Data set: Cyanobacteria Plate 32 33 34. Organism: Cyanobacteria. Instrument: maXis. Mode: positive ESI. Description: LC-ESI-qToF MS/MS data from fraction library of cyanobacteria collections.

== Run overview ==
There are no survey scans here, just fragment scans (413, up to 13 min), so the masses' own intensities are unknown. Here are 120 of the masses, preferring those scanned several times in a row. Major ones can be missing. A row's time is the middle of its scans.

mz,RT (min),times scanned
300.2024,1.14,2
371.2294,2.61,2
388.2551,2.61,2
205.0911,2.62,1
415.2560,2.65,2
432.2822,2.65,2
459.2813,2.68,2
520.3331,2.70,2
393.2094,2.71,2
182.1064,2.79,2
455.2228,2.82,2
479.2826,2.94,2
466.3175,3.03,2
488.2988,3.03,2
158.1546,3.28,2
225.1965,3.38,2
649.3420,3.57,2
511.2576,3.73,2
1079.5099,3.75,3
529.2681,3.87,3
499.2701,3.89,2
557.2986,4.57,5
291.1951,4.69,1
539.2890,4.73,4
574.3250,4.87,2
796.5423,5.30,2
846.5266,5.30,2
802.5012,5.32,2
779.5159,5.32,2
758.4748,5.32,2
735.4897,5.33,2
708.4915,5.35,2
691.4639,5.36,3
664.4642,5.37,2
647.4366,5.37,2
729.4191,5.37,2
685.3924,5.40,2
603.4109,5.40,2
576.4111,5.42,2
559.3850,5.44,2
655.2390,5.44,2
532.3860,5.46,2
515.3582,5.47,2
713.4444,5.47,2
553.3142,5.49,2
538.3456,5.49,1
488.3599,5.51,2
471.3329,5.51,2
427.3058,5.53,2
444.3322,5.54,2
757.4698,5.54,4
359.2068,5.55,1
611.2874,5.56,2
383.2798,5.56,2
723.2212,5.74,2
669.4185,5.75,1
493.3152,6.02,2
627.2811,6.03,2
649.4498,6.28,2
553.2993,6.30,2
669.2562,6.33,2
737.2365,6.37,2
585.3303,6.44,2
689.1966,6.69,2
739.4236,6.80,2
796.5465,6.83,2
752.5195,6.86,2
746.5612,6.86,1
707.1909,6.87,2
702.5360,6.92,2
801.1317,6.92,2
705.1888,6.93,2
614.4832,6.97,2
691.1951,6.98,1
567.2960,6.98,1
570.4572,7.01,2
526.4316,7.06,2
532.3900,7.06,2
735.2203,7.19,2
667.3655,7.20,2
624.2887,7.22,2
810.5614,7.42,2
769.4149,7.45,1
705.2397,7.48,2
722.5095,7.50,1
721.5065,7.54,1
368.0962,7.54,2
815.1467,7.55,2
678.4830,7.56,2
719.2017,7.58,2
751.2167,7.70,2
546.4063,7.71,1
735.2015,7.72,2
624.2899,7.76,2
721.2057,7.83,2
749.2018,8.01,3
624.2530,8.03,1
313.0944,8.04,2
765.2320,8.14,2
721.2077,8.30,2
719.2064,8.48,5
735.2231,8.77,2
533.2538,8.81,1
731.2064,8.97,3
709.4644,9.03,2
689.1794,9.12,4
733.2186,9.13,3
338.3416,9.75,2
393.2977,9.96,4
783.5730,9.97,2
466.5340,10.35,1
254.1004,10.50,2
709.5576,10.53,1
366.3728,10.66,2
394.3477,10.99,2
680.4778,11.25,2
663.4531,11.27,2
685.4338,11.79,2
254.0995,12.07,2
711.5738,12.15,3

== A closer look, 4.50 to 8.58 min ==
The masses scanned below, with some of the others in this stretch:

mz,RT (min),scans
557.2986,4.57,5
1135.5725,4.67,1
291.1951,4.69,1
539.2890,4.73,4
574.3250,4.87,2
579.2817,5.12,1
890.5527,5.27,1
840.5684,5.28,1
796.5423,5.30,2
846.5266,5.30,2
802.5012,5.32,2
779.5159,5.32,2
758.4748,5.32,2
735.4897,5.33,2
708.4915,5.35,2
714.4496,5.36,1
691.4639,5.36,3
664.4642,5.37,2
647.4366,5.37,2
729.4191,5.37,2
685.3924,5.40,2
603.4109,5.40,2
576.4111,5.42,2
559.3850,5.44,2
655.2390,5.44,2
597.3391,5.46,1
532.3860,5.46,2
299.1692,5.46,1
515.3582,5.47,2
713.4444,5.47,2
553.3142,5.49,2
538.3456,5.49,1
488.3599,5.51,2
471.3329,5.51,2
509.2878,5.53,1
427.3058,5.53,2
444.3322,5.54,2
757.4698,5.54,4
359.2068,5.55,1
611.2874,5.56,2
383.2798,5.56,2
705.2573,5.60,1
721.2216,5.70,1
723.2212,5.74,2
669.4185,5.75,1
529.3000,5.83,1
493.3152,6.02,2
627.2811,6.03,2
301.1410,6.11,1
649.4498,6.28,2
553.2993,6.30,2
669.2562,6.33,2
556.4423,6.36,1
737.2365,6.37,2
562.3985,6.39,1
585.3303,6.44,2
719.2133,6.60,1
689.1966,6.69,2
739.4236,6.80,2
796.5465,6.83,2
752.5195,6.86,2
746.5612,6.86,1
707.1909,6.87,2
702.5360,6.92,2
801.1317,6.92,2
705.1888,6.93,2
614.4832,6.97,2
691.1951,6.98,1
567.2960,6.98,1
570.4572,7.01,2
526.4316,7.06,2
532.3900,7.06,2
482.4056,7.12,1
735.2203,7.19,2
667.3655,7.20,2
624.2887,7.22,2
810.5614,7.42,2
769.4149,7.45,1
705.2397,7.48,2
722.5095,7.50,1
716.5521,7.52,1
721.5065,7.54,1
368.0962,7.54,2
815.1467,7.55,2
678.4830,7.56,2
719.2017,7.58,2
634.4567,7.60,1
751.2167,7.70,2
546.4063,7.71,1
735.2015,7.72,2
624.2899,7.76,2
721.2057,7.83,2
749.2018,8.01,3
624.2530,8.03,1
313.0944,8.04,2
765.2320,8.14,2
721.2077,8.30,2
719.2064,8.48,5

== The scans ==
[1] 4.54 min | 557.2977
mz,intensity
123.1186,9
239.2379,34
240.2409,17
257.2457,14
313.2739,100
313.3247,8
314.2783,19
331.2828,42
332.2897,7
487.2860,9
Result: Ion C25H49O11S+, likely [M+H]+ of C25H48O11S; structure open. Class: Glycerolipids.
Fragment ions: 239.2379 C16H31O+; 257.2457 C16H33O2+; 313.2739 C19H37O3+; 331.2828 C19H39O4+

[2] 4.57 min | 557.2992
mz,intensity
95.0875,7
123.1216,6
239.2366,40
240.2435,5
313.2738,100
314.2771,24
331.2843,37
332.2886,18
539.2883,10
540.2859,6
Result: Ion C25H49O11S+, likely [M+H]+ of C25H48O11S; structure open. Class: Glycerolipids.
Fragment ions: 239.2366 C16H31O+; 313.2738 C19H37O3+; 331.2843 C19H39O4+; 539.2883 C25H47O10S+ (loss of H2O)

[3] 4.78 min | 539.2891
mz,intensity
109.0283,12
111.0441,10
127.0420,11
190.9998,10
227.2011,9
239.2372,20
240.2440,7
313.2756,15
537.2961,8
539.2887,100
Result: Composition C25H47O10S+; not identified further. This ion alone may not settle the call.
Fragment ions: 109.0283 C6H5O2+; 111.0441 C6H7O2+; 190.9998 C6H7O5S+; 227.2011 C14H27O2+; 239.2372 C16H31O+; 313.2756 C19H37O3+; 539.2887 C25H47O10S+ precursor

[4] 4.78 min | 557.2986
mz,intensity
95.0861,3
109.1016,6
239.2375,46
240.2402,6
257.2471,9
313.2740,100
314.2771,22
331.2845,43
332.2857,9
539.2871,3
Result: Ion C25H49O11S+, likely [M+H]+ of C25H48O11S; structure open. Class: Glycerolipids.
Fragment ions: 109.1016 C8H13+; 239.2375 C16H31O+; 257.2471 C16H33O2+; 313.2740 C19H37O3+; 331.2845 C19H39O4+

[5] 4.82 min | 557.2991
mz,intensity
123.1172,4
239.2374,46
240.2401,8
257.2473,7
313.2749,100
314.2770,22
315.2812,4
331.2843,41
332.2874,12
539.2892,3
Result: Tentatively the lipid SQMG 16:0 (C25H48O11S, [M+H]+).
Fragment ions: 239.2374 C16H31O+; 257.2473 C16H33O2+; 313.2749 C19H37O3+; 331.2843 C19H39O4+

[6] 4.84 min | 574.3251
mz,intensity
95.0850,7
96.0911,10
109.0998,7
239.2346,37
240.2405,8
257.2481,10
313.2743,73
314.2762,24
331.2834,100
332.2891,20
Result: Ion C25H52NO11S+, likely [M+NH4]+ of C25H48O11S; structure open. Class: Glycerolipids.
Fragment ions: 95.0850 C7H11+; 257.2481 C16H33O2+; 313.2743 C19H37O3+; 331.2834 C19H39O4+

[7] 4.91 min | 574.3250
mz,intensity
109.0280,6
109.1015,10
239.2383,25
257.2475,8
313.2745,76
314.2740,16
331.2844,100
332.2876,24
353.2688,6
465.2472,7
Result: Ion C25H52NO11S+, likely [M+NH4]+ of C25H48O11S; structure open. Class: Glycerolipids.
Fragment ions: 109.0280 C6H5O2+; 109.1015 C8H13+; 239.2383 C16H31O+; 257.2475 C16H33O2+; 313.2745 C19H37O3+; 331.2844 C19H39O4+

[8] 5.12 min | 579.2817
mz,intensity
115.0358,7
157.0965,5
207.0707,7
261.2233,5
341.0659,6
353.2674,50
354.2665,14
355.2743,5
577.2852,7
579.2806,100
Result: Ion C25H48NaO11S+, likely [M+Na]+ of C25H48O11S; structure open. Class: Glycerolipids. This ion alone may not settle the call.
Fragment ions: 115.0358 C3H8NaO3+; 261.2233 C15H33OS+; 579.2806 C25H48NaO11S+ precursor

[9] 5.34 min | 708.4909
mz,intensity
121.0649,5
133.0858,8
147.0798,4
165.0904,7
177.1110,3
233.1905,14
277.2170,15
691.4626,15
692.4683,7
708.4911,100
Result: Ion C36H70NO12+, likely [M+NH4]+ of C36H66O12; structure open.
Fragment ions: 121.0649 C8H9O+; 133.0858 C6H13O3+; 147.0798 C10H11O+; 165.0904 C10H13O2+; 177.1110 C8H17O4+; 233.1905 C16H25O+; 277.2170 C18H29O2+; 691.4626 C36H67O12+ (loss of NH3); 708.4911 C36H70NO12+ precursor
Candidates for C36H66O12 [M+NH4]+, with the chance of each: Octoxynol-11, CC(C)(C)CC(C)(C)c1ccc(OCCOCCOCCOCCOCCOCCOCCOCCOCCOCCOCCO)cc1, p=0.51; CCCCCCCCc1ccc(OCCOCCOCCOCCOCCOCCOCCOCCOCCOCCOCCO)cc1, p=0.11; other, p=0.38

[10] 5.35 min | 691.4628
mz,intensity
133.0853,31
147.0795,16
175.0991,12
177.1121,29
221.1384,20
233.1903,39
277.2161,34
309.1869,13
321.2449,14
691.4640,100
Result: Comes out with scan 9, and together they fit one molecule, C36H66O12, as [M+NH4]+ there and [M+H]+ here. [M+H]+ of C36H66O12; a weak lead is Octoxynol-11, CC(C)(C)CC(C)(C)c1ccc(OCCOCCOCCOCCOCCOCCOCCOCCOCCOCCOCCO)cc1 or something close to it.
Fragment ions: 133.0853 C6H13O3+; 147.0795 C10H11O+; 177.1121 C8H17O4+; 221.1384 C10H21O5+; 233.1903 C16H25O+; 277.2161 C18H29O2+; 691.4640 C36H67O12+ precursor
Candidates for C36H66O12 [M+H]+, with the chance of each: Octoxynol-11, CC(C)(C)CC(C)(C)c1ccc(OCCOCCOCCOCCOCCOCCOCCOCCOCCOCCOCCO)cc1, p=0.34; CCCCCCCCc1ccc(OCCOCCOCCOCCOCCOCCOCCOCCOCCOCCOCCO)cc1, p=0.11; other, p=0.55

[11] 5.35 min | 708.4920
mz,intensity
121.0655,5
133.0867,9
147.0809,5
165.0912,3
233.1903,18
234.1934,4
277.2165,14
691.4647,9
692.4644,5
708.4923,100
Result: Comes out with scan 10, and the two masses fit one molecule, C36H66O12, as [M+H]+ there and [M+NH4]+ here. That would make the ion C36H70NO12+.
Fragment ions: 121.0655 C8H9O+; 133.0867 C6H13O3+; 147.0809 C10H11O+; 165.0912 C10H13O2+; 233.1903 C16H25O+; 277.2165 C18H29O2+; 691.4647 C36H67O12+ (loss of NH3); 708.4923 C36H70NO12+ precursor
Candidates for C36H66O12 [M+NH4]+, with the chance of each: Octoxynol-11, CC(C)(C)CC(C)(C)c1ccc(OCCOCCOCCOCCOCCOCCOCCOCCOCCOCCOCCO)cc1, p=0.51; CCCCCCCCc1ccc(OCCOCCOCCOCCOCCOCCOCCOCCOCCOCCOCCO)cc1, p=0.11; other, p=0.38

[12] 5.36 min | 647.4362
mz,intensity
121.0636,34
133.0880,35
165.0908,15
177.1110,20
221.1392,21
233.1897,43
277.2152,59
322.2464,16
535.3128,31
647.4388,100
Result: Composition C34H63O11+; not identified further.
Fragment ions: 121.0636 C8H9O+; 165.0908 C10H13O2+; 177.1110 C8H17O4+; 221.1392 C10H21O5+; 233.1897 C16H25O+; 277.2152 C18H29O2+; 535.3128 C26H47O11+; 647.4388 C34H63O11+ precursor
Candidates for C34H62O11 [M+H]+, with the chance of each: Oxtoxynol-10, CC(C)(C)CC(C)(C)c1ccc(OCCOCCOCCOCCOCCOCCOCCOCCOCCOCCO)cc1, p=0.18; CC(C)(C)c1ccc(OCCOCCOCCOCCOCCOCCOCCOCCOCCOCCO)c(C(C)(C)C)c1, p=0.07; CCCCCCCCc1ccc(OCCOCCOCCOCCOCCOCCOCCOCCOCCOCCO)cc1, p=0.06; CCCCCCCCc1ccc(C(O)COCCOCCOCCOCCOCCOCCOCCOCCOCCO)cc1, p=0.04; CCCCCCCCc1ccccc1OCCOCCOCCOCCOCCOCCOCCOCCOCCOCCO, p=0.03; other, p=0.62

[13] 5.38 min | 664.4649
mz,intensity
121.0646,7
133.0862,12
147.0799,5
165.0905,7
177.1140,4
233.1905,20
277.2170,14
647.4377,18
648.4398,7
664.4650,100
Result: Tentatively Oxtoxynol-10, CC(C)(C)CC(C)(C)c1ccc(OCCOCCOCCOCCOCCOCCOCCOCCOCCOCCO)cc1 (C34H62O11, [M+NH4]+). Class: Benzene and substituted derivatives.
Fragment ions: 121.0646 C8H9O+; 133.0862 C6H13O3+; 147.0799 C10H11O+; 165.0905 C10H13O2+; 177.1140 C11H15NO+•; 233.1905 C16H25O+; 277.2170 C18H29O2+; 647.4377 C34H63O11+ (loss of NH3); 664.4650 C34H66NO11+ precursor
Candidates for C34H62O11 [M+NH4]+, with the chance of each: Oxtoxynol-10, CC(C)(C)CC(C)(C)c1ccc(OCCOCCOCCOCCOCCOCCOCCOCCOCCOCCO)cc1, p=0.59; CCCCCCCCc1ccc(OCCOCCOCCOCCOCCOCCOCCOCCOCCOCCO)cc1, p=0.10; CCCCCC(C)(C)c1ccc(OCCOCCOCCOCCOCCOCCOCCOCCOCCOCCO)cc1, p=0.04; other, p=0.27

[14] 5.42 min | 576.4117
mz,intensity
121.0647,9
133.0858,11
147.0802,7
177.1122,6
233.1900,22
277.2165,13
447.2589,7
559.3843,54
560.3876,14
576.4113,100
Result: Likely Anapoe-X-114, CC(C)(C)CC(C)(C)c1ccc(OCCOCCOCCOCCOCCOCCOCCOCCO)cc1 (C30H54O9, [M+NH4]+). Class: Benzene and substituted derivatives.
Fragment ions: 121.0647 C8H9O+; 133.0858 C6H13O3+ from *CCOCCOCCO; 147.0802 C10H11O+; 177.1122 C8H17O4+ from *CCOCCOCCOCCO; 233.1900 C16H25O+ from *CCOc1ccc(C(C)(C)CC(C)(C)C)cc1; 277.2165 C18H29O2+ from *CCOCCOc1ccc(C(C)(C)CC(C)(C)C)cc1; 447.2589 C22H39O9+ from *c1ccc(OCCOCCOCCOCCOCCOCCOCCOCCO)cc1; 559.3843 C30H55O9+ (loss of NH3); 576.4113 C30H58NO9+ precursor
Candidates for C30H54O9 [M+NH4]+, with the chance of each: Anapoe-X-114, CC(C)(C)CC(C)(C)c1ccc(OCCOCCOCCOCCOCCOCCOCCOCCO)cc1, p=0.73; CCCCCCCCc1ccc(OCCOCCOCCOCCOCCOCCOCCOCCO)cc1, p=0.04; other, p=0.23

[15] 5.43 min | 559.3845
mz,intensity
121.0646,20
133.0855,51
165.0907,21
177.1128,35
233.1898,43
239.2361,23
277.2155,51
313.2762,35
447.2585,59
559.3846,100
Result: Appears at about the same time as scan 14, and together they fit one molecule, C30H54O9, as [M+NH4]+ there and [M+H]+ here. So this ion is probably C30H55O9+.
Fragment ions: 121.0646 C8H9O+; 133.0855 C6H13O3+; 165.0907 C10H13O2+; 177.1128 C8H17O4+; 233.1898 C16H25O+; 239.2361 C16H31O+; 277.2155 C18H29O2+; 447.2585 C22H39O9+; 559.3846 C30H55O9+ precursor
Candidates for C30H54O9 [M+H]+, with the chance of each: Anapoe-X-114, CC(C)(C)CC(C)(C)c1ccc(OCCOCCOCCOCCOCCOCCOCCOCCO)cc1, p=0.46; other, p=0.54

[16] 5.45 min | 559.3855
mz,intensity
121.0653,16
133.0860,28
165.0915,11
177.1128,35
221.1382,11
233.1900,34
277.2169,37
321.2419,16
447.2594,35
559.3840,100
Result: Comes out with scan 14, and the two masses fit one molecule, C30H54O9, as [M+NH4]+ there and [M+H]+ here. So this ion is probably C30H55O9+.
Fragment ions: 121.0653 C8H9O+; 133.0860 C6H13O3+; 165.0915 C10H13O2+; 177.1128 C8H17O4+; 221.1382 C10H21O5+; 233.1900 C16H25O+; 277.2169 C18H29O2+; 321.2419 C20H33O3+; 447.2594 C22H39O9+; 559.3840 C30H55O9+ precursor
Candidates for C30H54O9 [M+H]+, with the chance of each: Anapoe-X-114, CC(C)(C)CC(C)(C)c1ccc(OCCOCCOCCOCCOCCOCCOCCOCCO)cc1, p=0.46; other, p=0.54

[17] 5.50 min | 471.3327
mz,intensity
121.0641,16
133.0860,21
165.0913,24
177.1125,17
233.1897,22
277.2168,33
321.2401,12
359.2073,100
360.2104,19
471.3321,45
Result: Tentatively CC(C)(C)CC(C)(C)c1ccc(OCCOCCOCCOCCOCCOCCO)cc1 (C26H46O7, [M+H]+). Class: Benzene and substituted derivatives.
Fragment ions: 121.0641 C8H9O+; 165.0913 C10H13O2+; 233.1897 C16H25O+; 277.2168 C18H29O2+; 321.2401 C20H33O3+; 359.2073 C18H31O7+; 471.3321 C26H47O7+ precursor
Candidates for C26H46O7 [M+H]+, with the chance of each: CC(C)(C)CC(C)(C)c1ccc(OCCOCCOCCOCCOCCOCCO)cc1, p=0.60; other, p=0.40

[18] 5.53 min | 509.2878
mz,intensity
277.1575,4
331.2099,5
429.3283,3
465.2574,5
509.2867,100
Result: Appears at about the same time as scan 17, and the two masses fit one molecule, C26H46O7, as [M+H]+ there and [M+K]+ here. So this ion is probably C26H46KO7+.
Fragment ions: 331.2099 C17H31O6+; 509.2867 C26H46KO7+ precursor

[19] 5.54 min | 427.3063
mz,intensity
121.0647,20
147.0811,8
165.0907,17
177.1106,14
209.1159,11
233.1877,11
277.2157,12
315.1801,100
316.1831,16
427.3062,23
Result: Likely CC(C)(C)CC(C)(C)c1ccc(OCCOCCOCCOCCOCCO)cc1 (C24H42O6, [M+H]+). Class: Benzene and substituted derivatives.
Fragment ions: 121.0647 C8H9O+; 147.0811 C10H11O+; 165.0907 C10H13O2+; 209.1159 C12H17O3+; 277.2157 C18H29O2+ from *CCOCCOc1ccc(C(C)(C)CC(C)(C)C)cc1; 315.1801 C16H27O6+ from *c1ccc(OCCOCCOCCOCCOCCO)cc1; 427.3062 C24H43O6+ precursor
Candidates for C24H42O6 [M+H]+, with the chance of each: CC(C)(C)CC(C)(C)c1ccc(OCCOCCOCCOCCOCCO)cc1, p=0.73; other, p=0.27

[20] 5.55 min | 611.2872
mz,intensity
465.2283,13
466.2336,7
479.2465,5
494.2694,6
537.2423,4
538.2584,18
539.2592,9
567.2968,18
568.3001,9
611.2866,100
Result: Ion C35H39N4O6+, likely [M+H]+ of C35H38N4O6; structure open. Class: Tetrapyrroles and derivatives.
Fragment ions: 465.2283 C29H29N4O2+; 466.2336 C26H32N3O5+; 479.2465 C30H31N4O2+; 494.2694 C33H36NO3+; 538.2584 C34H36NO5+ (loss of CH3N3O); 567.2968 C34H39N4O4+ (loss of CO2); 611.2866 C35H39N4O6+ precursor

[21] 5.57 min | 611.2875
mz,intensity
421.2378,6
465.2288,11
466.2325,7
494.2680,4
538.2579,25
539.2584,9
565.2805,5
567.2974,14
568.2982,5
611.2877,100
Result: Ion C35H39N4O6+, likely [M+H]+ of C35H38N4O6; structure open. Class: Tetrapyrroles and derivatives.
Fragment ions: 465.2288 C29H29N4O2+; 466.2325 C26H32N3O5+; 538.2579 C34H36NO5+ (loss of CH3N3O); 565.2805 C34H37N4O4+ (loss of CH2O2); 567.2974 C34H39N4O4+ (loss of CO2); 611.2877 C35H39N4O6+ precursor

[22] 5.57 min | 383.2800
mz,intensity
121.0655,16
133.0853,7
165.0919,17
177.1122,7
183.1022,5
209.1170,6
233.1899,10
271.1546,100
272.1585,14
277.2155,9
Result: Tentatively Triton X-45(n=4), CC(C)(C)CC(C)(C)c1ccc(OCCOCCOCCOCCO)cc1 (C22H38O5, [M+H]+). Class: Benzene and substituted derivatives.
Fragment ions: 121.0655 C8H9O+; 165.0919 C10H13O2+; 183.1022 C10H15O3+; 209.1170 C12H17O3+; 233.1899 C16H25O+; 271.1546 C14H23O5+; 277.2155 C18H29O2+
Candidates for C22H38O5 [M+H]+, with the chance of each: Triton X-45(n=4), CC(C)(C)CC(C)(C)c1ccc(OCCOCCOCCOCCO)cc1, p=0.70; CCCCCC(C)(C)c1ccc(OCCOCCOCCOCCO)cc1, p=0.04; other, p=0.26

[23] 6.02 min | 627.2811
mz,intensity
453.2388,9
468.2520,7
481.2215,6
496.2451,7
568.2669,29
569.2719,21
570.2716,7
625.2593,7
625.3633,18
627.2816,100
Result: Precursor loses C6H10O4 to 481.2215. No confident formula. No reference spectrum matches.

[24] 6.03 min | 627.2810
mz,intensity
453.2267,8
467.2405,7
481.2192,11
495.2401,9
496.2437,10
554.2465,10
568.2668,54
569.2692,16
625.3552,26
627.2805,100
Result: Precursor loses C5H8O4 to 495.2401, C6H10O4 to 481.2192. No confident formula. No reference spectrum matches.

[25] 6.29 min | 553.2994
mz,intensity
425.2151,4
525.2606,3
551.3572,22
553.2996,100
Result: Ion formula probably C28H42N4NaO6+.

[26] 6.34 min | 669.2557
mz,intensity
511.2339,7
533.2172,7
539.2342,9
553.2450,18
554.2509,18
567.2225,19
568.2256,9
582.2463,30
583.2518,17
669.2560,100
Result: Precursor loses C3H2O3 to 583.2518. No confident formula. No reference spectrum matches.

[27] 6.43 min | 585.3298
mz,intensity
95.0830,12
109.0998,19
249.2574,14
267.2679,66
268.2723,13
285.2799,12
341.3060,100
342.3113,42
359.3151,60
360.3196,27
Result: Likely the lipid SQMG 18:0 (C27H52O11S, [M+H]+).
Fragment ions: 249.2574 C18H33+; 267.2679 C18H35O+; 285.2799 C18H37O2+; 341.3060 C21H41O3+; 359.3151 C21H43O4+

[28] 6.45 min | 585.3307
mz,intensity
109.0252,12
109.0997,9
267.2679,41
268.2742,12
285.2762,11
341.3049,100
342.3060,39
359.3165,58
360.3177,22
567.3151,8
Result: Likely the lipid SQMG 18:0 (C27H52O11S, [M+H]+).
Fragment ions: 267.2679 C18H35O+; 341.3049 C21H41O3+; 359.3165 C21H43O4+

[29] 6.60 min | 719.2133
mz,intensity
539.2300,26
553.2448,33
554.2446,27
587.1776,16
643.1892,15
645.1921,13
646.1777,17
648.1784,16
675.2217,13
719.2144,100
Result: Precursor loses CO2 to 675.2217. Ranked ion formulas (unconfirmed): C40H36N2O9P+, score 0.13. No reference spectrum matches.

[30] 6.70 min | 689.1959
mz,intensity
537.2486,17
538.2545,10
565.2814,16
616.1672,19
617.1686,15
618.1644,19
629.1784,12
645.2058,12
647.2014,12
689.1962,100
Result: Precursor loses CO2 to 645.2058. No confident formula. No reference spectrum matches.

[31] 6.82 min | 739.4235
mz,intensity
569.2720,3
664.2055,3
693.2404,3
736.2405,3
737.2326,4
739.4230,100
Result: Ion formula probably C37H64NaO13+. This ion alone may not settle the call.

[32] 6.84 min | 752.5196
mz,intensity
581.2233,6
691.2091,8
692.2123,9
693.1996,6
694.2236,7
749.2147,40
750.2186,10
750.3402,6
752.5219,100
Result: Ion formula probably C40H76NNaO8P+. This scan alone may not settle the call.

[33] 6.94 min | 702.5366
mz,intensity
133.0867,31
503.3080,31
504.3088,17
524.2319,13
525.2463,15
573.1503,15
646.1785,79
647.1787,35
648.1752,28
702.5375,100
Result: Ion C35H76NO12+, likely [M+NH4]+ of C35H72O12; structure open. Some main peaks are unassigned, so the spectrum may be mixed.

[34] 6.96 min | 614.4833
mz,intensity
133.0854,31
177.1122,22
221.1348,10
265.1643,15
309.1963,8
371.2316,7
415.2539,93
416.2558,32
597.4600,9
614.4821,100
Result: Ion C31H68NO10+, likely [M+NH4]+ of C31H64O10; structure open.
Fragment ions: 133.0854 C6H13O3+; 177.1122 C8H17O4+; 265.1643 C12H25O6+; 415.2539 C18H39O10+; 597.4600 C31H65O10+ (loss of NH3); 614.4821 C31H68NO10+ precursor
Candidates for C31H64O10 [M+NH4]+, with the chance of each: CCCCCCCCCCCCCOCCOCCOCCOCCOCCOCCOCCOCCOCCO, p=0.05; CCCCCCCC(CCCCC)OCCOCCOCCOCCOCCOCCOCCOCCOCCO, p=0.05; CCCCCCCCCCCC(C)OCCOCCOCCOCCOCCOCCOCCOCCOCCO (in silico), p=0.03; other, p=0.87

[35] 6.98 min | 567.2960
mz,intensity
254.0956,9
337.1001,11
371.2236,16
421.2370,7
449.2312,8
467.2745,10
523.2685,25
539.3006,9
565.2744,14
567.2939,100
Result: Ion formula probably C34H39N4O4+. This scan alone may not settle the call.
Fragment ions: 254.0956 C19H12N+; 523.2685 C32H35N4O3+ (loss of C2H4O); 539.3006 C33H39N4O3+ (loss of CO); 567.2939 C34H39N4O4+ precursor

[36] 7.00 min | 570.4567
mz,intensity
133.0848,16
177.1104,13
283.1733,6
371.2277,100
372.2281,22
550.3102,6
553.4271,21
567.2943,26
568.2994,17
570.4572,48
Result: Ion C29H64NO9+, likely [M+NH4]+ of C29H60O9; structure open. This scan alone may not settle the call.
Fragment ions: 133.0848 C6H13O3+; 283.1733 C12H27O7+; 371.2277 C16H35O9+; 553.4271 C29H61O9+ (loss of NH3); 570.4572 C29H64NO9+ precursor
Candidates for C29H60O9 [M+NH4]+, with the chance of each: CCCCCCCCCCCC(C)OCCOCCOCCOCCOCCOCCOCCOCCO, p=0.19; CCCCCCCCCCCCCOCCOCCOCCOCCOCCOCCOCCOCCO, p=0.05; other, p=0.76

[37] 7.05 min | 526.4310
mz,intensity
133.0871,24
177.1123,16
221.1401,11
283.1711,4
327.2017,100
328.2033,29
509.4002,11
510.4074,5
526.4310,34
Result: Ion C27H60NO8+, likely [M+NH4]+ of C27H56O8; structure open. Class: Organooxygen compounds. This scan alone may not settle the call.
Fragment ions: 327.2017 C14H31O8+; 526.4310 C27H60NO8+ precursor
Candidates for C27H56O8 [M+NH4]+, with the chance of each: CCCCCCCCCCCCCOCCOCCOCCOCCOCCOCCOCCO, p=0.15; CCCCCCCCCCCC(C)OCCOCCOCCOCCOCCOCCOCCO (in silico), p=0.08; other, p=0.77

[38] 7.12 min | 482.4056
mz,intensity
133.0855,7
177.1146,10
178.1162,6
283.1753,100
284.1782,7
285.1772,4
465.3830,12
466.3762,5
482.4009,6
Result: Ion C25H56NO7+, likely [M+NH4]+ of C25H52O7; structure open. Class: Organooxygen compounds.
Fragment ions: 283.1753 C12H27O7+; 466.3762 C24H52NO7+ (loss of CH4); 482.4009 C25H56NO7+ precursor

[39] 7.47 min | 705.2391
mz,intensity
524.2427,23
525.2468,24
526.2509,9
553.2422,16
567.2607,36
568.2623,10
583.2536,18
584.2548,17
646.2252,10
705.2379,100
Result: Ranked ion formulas (unconfirmed): C35H40ClF2N2O9+, score 0.81. Top candidate: [M+H]+ of C35H39ClF2N2O9. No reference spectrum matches.

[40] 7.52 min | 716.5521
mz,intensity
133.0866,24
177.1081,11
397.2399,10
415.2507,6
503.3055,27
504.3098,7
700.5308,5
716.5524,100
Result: Ion formula probably C36H78NO12+.
Fragment ions: 133.0866 C6H13O3+; 415.2507 C18H39O10+; 503.3055 C22H47O12+; 716.5524 C36H78NO12+ precursor
Candidates for C36H74O12 [M+NH4]+, with the chance of each: CCCCCCCCCCCCCCOCCOCCOCCOCCOCCOCCOCCOCCOCCOCCOCCO, p=0.24; other, p=0.76

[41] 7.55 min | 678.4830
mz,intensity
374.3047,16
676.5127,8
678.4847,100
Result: Ion formula probably C37H70NNaO6P+. This scan alone may not settle the call.

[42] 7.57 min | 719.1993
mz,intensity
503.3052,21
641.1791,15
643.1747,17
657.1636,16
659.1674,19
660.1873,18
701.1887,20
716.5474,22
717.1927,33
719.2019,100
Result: Precursor loses H2O to 701.1887. No confident formula. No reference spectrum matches.

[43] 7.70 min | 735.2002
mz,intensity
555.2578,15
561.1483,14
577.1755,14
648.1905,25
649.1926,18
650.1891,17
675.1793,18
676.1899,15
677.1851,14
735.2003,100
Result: Precursor loses C2H4O2 to 675.1793. No confident formula. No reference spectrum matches.

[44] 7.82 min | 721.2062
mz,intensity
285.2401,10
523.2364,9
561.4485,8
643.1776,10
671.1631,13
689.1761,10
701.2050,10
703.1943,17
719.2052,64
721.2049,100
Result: Precursor loses H2O to 703.1943, CH4O to 689.1761. No confident formula. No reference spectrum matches.

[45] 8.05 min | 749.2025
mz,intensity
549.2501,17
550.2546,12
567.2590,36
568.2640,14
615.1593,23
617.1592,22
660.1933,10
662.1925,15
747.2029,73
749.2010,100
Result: Precursor loses C5H8O4 to 617.1592. No confident formula. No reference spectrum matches.

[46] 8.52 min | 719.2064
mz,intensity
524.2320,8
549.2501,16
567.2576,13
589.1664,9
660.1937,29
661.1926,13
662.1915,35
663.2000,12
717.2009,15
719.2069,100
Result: No confident formula. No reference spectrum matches.

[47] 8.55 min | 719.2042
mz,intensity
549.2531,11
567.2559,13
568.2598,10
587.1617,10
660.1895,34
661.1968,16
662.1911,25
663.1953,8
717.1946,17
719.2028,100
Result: Precursor loses C5H8O4 to 587.1617. No confident formula. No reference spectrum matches.

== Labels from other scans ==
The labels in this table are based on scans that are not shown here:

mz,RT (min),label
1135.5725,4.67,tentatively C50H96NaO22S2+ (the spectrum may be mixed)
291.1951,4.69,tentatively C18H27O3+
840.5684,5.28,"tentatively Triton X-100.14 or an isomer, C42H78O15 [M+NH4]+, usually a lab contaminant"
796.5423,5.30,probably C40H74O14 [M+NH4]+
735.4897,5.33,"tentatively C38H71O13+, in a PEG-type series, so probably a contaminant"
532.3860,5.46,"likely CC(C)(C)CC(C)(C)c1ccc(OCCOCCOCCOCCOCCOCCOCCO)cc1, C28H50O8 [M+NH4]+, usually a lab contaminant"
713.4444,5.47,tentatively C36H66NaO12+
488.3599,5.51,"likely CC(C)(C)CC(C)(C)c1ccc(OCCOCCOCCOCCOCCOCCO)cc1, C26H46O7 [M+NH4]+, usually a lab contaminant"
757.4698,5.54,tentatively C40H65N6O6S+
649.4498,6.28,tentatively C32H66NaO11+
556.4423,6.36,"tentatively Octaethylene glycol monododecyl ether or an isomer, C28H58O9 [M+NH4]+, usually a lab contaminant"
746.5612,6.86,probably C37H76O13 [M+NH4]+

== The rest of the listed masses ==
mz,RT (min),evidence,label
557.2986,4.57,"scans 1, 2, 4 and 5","tentatively SQMG 16:0, C25H48O11S [M+H]+"
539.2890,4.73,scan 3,probably C25H47O10S+
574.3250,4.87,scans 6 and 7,probably C25H48O11S [M+NH4]+
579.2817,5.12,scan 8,probably C25H48O11S [M+Na]+
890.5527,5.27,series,"likely a PEG-type polymer or detergent, one of a series with steps of C2H4O"
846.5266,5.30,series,"likely a PEG-type polymer or detergent, one of a series with steps of C2H4O"
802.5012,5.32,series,"likely a PEG-type polymer or detergent, one of a series with steps of C2H4O"
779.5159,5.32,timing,probably [M+H]+ of the molecule that gives 796.5423 (C40H74O14)
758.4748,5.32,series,"likely a PEG-type polymer or detergent, one of a series with steps of C2H4O"
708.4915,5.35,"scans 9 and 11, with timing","probably [M+NH4]+ of the molecule that gives 691.4639 (tentatively Octoxynol-11 or an isomer), usually a lab contaminant"
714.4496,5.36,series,"likely a PEG-type polymer or detergent, one of a series with steps of C2H4O"
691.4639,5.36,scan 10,"tentatively Octoxynol-11 or an isomer, C36H66O12 [M+H]+, usually a lab contaminant"
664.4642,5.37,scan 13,"tentatively Oxtoxynol-10, C34H62O11 [M+NH4]+, usually a lab contaminant"
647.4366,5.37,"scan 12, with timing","probably [M+H]+ of the molecule that gives 664.4642 (tentatively Oxtoxynol-10), usually a lab contaminant"
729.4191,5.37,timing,"probably [M+K]+ of the molecule that gives 691.4639 (tentatively Octoxynol-11 or an isomer), usually a lab contaminant"
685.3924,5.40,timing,"probably [M+K]+ of the molecule that gives 664.4642 (tentatively Oxtoxynol-10), usually a lab contaminant"
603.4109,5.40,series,"likely a PEG-type polymer or detergent, one of a series with steps of C2H4O"
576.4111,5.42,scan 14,"likely Anapoe-X-114, C30H54O9 [M+NH4]+, usually a lab contaminant"
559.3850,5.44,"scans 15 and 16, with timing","probably [M+H]+ of the molecule that gives 576.4111 (likely Anapoe-X-114), usually a lab contaminant"
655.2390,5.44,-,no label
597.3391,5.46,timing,"probably [M+K]+ of the molecule that gives 576.4111 (likely Anapoe-X-114), usually a lab contaminant"
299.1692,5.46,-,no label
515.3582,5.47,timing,"probably [M+H]+ of the molecule that gives 532.3860 (C28H50O8), usually a lab contaminant"
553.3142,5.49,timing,"probably [M+K]+ of the molecule that gives 532.3860 (C28H50O8), usually a lab contaminant"
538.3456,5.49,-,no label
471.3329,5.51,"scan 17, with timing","probably [M+H]+ of the molecule that gives 488.3599 (C26H46O7), usually a lab contaminant"
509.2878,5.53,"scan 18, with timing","probably [M+K]+ of the molecule that gives 488.3599 (C26H46O7), usually a lab contaminant"
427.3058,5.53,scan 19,"likely CC(C)(C)CC(C)(C)c1ccc(OCCOCCOCCOCCOCCO)cc1, C24H42O6 [M+H]+, usually a lab contaminant"
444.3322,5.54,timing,"probably [M+NH4]+ of the molecule that gives 427.3058 (likely CC(C)(C)CC(C)(C)c1ccc(OCCOCCOCCOCCOCCO)cc1), usually a lab contaminant"
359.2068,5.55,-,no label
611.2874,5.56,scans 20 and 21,probably C35H38N4O6 [M+H]+
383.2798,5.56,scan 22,"tentatively Triton X-45(n=4), C22H38O5 [M+H]+, usually a lab contaminant"
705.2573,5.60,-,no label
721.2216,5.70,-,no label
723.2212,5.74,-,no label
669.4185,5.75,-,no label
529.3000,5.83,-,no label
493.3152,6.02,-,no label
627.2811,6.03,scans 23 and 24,no label
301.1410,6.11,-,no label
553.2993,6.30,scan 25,tentatively C28H42N4NaO6+
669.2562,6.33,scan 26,no label
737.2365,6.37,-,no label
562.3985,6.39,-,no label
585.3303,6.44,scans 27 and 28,"likely SQMG 18:0, C27H52O11S [M+H]+"
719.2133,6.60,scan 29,no label
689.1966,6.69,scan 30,no label
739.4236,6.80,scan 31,tentatively C37H64NaO13+
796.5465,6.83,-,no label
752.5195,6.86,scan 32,tentatively C40H76NNaO8P+
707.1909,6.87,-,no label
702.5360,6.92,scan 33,probably C35H72O12 [M+NH4]+ (the spectrum may be mixed)
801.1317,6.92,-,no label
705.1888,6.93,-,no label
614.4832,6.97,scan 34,probably C31H64O10 [M+NH4]+
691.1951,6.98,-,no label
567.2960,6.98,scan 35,tentatively C34H39N4O4+
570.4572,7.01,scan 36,probably C29H60O9 [M+NH4]+
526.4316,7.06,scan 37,probably C27H56O8 [M+NH4]+
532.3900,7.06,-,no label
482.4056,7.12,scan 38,probably C25H52O7 [M+NH4]+
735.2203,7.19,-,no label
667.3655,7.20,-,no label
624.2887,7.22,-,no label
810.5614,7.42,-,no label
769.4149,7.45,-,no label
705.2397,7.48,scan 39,no label
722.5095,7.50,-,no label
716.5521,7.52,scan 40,tentatively C36H78NO12+
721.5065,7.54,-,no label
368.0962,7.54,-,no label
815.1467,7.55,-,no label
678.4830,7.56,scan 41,tentatively C37H70NNaO6P+
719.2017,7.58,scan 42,no label
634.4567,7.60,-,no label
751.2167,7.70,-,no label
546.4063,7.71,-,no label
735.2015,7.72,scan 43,no label
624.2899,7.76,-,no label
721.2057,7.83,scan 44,no label
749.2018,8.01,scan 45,no label
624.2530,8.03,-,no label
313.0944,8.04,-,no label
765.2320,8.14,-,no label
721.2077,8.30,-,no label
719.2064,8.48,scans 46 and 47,no label

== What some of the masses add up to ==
- At 5.30 min, 2 masses probably come from one molecule, C40H74O14: 796.5423 [M+NH4]+ and 779.5159 [M+H]+.
- At 5.36 min, 3 masses probably come from one molecule, tentatively Octoxynol-11 or an isomer (C36H66O12), usually a lab contaminant: 691.4639 [M+H]+, 708.4915 [M+NH4]+ and 729.4191 [M+K]+.
- At 5.37 min, 3 masses probably come from one molecule, tentatively Oxtoxynol-10 (C34H62O11), usually a lab contaminant: 664.4642 [M+NH4]+, 647.4366 [M+H]+ and 685.3924 [M+K]+.
- At 5.42 min, 3 masses probably come from one molecule, likely Anapoe-X-114 (C30H54O9), usually a lab contaminant: 576.4111 [M+NH4]+, 559.3850 [M+H]+ and 597.3391 [M+K]+.
- At 5.46 min, 3 masses probably come from one molecule, likely CC(C)(C)CC(C)(C)c1ccc(OCCOCCOCCOCCOCCOCCOCCO)cc1 (C28H50O8), usually a lab contaminant: 532.3860 [M+NH4]+, 515.3582 [M+H]+ and 553.3142 [M+K]+.
- At 5.51 min, 3 masses probably come from one molecule, likely CC(C)(C)CC(C)(C)c1ccc(OCCOCCOCCOCCOCCOCCO)cc1 (C26H46O7), usually a lab contaminant: 488.3599 [M+NH4]+, 471.3329 [M+H]+ and 509.2878 [M+K]+.
- At 5.53 min, 2 masses probably come from one molecule, likely CC(C)(C)CC(C)(C)c1ccc(OCCOCCOCCOCCOCCO)cc1 (C24H42O6), usually a lab contaminant: 427.3058 [M+H]+ and 444.3322 [M+NH4]+.